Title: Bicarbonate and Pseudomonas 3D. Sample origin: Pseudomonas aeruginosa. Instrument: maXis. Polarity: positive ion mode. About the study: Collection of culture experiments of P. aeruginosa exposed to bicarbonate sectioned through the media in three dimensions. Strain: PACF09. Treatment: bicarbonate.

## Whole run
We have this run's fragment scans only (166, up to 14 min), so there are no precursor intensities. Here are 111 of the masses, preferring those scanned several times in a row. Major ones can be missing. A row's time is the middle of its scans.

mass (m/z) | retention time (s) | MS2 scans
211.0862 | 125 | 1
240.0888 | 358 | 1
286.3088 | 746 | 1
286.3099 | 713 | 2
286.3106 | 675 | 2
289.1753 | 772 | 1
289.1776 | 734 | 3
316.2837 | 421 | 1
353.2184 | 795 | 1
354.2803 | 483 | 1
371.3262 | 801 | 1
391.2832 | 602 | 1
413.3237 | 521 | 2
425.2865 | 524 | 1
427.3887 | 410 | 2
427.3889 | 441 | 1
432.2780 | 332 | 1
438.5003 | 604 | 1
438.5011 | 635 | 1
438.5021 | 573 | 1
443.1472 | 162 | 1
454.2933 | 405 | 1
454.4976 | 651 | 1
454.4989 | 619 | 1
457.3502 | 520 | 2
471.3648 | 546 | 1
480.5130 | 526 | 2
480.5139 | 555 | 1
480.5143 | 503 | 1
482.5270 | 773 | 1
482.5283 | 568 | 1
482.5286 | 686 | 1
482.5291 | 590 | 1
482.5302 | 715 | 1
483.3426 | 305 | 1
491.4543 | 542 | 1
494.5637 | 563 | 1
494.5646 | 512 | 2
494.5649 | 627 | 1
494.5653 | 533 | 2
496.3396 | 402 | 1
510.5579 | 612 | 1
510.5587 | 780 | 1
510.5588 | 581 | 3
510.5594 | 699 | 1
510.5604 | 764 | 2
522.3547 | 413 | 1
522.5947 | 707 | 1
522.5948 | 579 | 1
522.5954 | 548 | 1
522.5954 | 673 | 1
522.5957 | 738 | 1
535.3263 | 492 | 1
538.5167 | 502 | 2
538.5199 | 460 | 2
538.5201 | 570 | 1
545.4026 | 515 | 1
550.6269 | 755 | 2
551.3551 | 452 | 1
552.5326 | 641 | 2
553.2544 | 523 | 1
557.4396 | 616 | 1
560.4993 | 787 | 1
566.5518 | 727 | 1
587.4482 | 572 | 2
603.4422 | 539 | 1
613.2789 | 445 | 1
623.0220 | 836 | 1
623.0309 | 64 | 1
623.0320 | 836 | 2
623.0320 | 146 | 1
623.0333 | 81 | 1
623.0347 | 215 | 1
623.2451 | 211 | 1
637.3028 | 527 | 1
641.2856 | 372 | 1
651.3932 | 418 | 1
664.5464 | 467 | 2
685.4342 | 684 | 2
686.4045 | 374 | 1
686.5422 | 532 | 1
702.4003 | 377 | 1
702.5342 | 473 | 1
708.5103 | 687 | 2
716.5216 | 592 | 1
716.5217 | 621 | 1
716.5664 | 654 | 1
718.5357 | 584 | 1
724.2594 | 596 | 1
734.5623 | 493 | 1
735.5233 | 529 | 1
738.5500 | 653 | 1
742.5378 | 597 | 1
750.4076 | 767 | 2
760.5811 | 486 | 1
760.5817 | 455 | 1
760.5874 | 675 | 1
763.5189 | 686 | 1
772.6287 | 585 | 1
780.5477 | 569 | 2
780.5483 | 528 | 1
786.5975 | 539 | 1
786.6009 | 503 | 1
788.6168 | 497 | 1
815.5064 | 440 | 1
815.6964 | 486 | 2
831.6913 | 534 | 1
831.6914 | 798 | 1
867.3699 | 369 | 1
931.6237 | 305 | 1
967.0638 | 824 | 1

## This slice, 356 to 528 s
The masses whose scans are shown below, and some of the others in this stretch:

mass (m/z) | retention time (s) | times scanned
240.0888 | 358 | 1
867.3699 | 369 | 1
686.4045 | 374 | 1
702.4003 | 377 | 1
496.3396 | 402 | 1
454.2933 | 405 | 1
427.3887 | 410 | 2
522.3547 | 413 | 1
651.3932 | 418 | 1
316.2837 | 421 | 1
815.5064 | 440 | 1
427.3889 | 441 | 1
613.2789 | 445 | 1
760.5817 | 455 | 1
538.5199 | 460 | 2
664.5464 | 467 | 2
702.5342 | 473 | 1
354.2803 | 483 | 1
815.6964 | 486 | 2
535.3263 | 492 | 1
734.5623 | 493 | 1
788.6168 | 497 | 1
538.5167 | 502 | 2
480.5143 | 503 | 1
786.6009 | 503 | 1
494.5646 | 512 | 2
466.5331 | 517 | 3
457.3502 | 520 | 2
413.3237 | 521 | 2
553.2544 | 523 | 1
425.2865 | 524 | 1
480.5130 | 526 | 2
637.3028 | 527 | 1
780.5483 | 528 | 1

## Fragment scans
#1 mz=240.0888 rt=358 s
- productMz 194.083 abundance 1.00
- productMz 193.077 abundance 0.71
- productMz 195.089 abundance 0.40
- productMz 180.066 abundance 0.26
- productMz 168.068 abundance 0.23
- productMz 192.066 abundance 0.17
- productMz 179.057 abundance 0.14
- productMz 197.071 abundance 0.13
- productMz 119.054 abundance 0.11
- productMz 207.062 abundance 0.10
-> Neutral losses: CH2O2 to 194.083, C2H4O2 to 180.066.

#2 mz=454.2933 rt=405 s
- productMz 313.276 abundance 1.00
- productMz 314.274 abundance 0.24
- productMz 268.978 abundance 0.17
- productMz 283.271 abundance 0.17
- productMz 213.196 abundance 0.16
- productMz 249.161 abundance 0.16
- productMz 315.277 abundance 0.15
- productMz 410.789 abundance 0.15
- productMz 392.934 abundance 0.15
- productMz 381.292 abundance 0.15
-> Best ion formula, uncertain: C21H45NO7P+.

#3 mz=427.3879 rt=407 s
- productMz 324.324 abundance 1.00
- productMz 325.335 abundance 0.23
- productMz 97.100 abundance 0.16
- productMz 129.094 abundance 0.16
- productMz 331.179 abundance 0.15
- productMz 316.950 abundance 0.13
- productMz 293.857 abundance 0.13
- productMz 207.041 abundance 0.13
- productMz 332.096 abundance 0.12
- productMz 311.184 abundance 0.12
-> Best ion formula, uncertain: C25H51N2O3+. A better scan would help confirm this. Much of the strong signal is not assigned to this ion.

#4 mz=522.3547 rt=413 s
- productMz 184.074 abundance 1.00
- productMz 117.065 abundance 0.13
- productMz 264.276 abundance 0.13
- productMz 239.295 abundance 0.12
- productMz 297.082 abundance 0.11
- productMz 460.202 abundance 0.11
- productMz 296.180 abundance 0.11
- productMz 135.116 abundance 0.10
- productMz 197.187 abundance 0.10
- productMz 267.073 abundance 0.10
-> Best ion formula, uncertain: C26H53NO7P+.
Peak formulas, by exact mass:
135.116 C10H15+

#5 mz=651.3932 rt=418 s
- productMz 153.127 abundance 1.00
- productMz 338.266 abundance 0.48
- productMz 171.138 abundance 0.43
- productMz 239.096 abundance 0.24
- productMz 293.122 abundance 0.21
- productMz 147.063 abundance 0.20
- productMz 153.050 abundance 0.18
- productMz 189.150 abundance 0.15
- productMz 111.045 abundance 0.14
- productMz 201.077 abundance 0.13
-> Best ion formula, uncertain: C32H59O13+. Another ion of the same compound would help confirm this.
Peak formulas, by exact mass:
111.045 C6H7O2+
153.127 C10H17O+
171.138 C10H19O2+
189.150 C10H21O3+
293.122 C12H21O8+

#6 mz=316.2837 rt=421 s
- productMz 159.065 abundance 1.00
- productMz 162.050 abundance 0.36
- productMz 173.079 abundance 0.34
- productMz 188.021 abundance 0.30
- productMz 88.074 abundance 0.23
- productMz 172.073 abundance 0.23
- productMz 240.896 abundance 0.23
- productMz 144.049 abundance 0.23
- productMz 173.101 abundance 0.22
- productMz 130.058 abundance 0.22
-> Ion formula C18H38NO3+; adduct and structure open. A better scan would help confirm this. Much of the strong signal is not assigned to this ion.

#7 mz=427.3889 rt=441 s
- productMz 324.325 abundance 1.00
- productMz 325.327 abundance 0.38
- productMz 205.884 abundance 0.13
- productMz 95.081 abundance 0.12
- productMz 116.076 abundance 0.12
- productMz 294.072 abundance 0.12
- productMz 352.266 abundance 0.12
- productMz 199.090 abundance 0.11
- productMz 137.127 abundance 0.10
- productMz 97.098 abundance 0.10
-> Ion C25H51N2O3+, likely [M+H]+ of C25H50N2O3; structure open.

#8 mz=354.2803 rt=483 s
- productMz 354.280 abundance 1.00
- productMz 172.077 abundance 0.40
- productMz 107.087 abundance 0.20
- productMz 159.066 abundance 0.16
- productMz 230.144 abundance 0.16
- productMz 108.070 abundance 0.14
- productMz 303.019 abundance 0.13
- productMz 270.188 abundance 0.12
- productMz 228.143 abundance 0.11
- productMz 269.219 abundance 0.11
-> Best ion formula, uncertain: C24H36NO+. A better scan would help confirm this.

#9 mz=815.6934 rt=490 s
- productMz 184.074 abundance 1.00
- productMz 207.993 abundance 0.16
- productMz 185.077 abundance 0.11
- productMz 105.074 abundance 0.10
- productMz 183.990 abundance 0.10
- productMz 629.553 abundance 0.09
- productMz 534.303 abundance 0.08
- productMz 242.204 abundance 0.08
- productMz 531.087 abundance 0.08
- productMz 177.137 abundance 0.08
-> Likely the lipid SM 42:1;O2 (C47H95N2O6P, [M+H]+). A better scan would help confirm this.
Peak formulas, by exact mass:
184.074 C5H15NO4P+

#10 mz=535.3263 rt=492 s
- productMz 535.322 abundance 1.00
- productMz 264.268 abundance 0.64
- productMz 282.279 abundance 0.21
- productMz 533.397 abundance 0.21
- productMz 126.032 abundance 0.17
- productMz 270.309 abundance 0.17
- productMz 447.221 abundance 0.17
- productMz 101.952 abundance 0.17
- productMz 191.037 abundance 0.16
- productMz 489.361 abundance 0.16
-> Unknown.

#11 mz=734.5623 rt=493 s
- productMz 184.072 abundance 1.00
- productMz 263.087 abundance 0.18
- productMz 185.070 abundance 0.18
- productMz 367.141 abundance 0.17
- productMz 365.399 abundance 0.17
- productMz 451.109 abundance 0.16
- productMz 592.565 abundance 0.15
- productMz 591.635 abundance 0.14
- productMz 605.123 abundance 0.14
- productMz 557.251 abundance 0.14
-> Unassigned.

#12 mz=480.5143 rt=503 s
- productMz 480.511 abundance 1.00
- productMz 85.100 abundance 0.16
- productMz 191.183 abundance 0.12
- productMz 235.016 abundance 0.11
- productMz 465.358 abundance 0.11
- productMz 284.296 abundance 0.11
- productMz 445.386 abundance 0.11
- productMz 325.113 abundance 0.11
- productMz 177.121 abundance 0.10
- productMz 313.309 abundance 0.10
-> Best ion formula, uncertain: C32H66NO+.

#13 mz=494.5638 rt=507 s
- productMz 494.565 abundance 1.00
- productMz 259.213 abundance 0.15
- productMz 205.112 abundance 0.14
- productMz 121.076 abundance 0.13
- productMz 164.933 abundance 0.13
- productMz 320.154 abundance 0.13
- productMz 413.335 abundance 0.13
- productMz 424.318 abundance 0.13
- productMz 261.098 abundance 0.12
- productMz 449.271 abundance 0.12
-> Best ion formula, uncertain: C34H72N+. A better scan would help confirm this. Much of the strong signal is not assigned to this ion.

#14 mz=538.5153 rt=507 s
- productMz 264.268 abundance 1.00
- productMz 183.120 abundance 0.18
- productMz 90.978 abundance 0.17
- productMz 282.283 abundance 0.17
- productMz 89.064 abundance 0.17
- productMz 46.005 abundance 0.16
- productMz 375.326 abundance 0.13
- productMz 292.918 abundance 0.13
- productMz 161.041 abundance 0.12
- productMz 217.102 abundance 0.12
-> Best ion formula, uncertain: C34H68NO3+. A better scan would help confirm this. Much of the strong signal is not assigned to this ion.

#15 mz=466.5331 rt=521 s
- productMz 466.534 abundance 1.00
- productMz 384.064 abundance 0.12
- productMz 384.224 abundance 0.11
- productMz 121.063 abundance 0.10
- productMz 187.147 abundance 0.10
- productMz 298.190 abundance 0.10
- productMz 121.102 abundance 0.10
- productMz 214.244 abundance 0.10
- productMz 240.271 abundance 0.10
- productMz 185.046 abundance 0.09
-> Best ion formula, uncertain: C32H68N+. A better scan would help confirm this.

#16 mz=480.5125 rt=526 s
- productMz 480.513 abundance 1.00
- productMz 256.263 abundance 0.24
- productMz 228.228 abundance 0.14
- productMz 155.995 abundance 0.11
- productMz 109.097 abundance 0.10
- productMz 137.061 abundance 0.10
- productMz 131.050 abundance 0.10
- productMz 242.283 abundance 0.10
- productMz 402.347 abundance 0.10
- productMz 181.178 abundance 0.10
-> Best ion formula, uncertain: C32H66NO+. A better scan would help confirm this.

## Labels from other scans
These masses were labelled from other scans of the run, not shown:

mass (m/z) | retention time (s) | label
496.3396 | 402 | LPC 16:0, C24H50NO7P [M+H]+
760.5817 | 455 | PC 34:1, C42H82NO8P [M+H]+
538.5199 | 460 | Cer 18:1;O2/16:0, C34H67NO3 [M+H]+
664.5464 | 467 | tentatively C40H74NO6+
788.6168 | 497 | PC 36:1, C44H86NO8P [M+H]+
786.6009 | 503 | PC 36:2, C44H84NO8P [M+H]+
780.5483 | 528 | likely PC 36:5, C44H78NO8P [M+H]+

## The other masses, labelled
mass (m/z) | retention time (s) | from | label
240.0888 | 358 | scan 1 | unlabelled
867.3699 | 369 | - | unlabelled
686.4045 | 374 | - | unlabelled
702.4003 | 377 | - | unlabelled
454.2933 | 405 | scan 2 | tentatively C21H45NO7P+
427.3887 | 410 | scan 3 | tentatively C25H51N2O3+ (the spectrum may be mixed)
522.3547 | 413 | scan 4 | tentatively C26H53NO7P+
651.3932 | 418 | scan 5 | tentatively C32H59O13+
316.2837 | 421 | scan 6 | probably C18H38NO3+ (the spectrum may be mixed)
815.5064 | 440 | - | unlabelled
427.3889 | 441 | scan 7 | probably C25H50N2O3 [M+H]+
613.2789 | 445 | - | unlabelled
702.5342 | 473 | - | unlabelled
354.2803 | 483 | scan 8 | tentatively C24H36NO+
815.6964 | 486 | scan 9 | likely SM 42:1;O2, C47H95N2O6P [M+H]+
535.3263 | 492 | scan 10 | unlabelled
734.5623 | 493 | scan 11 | unlabelled
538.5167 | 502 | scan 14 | tentatively C34H68NO3+ (the spectrum may be mixed)
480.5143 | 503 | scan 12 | tentatively C32H66NO+
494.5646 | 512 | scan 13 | tentatively C34H72N+ (the spectrum may be mixed)
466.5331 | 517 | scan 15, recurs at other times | tentatively C32H68N+ (perhaps background, or a peak's tail)
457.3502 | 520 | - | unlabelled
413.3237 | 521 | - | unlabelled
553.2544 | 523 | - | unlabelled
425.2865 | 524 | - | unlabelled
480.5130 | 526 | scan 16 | tentatively C32H66NO+
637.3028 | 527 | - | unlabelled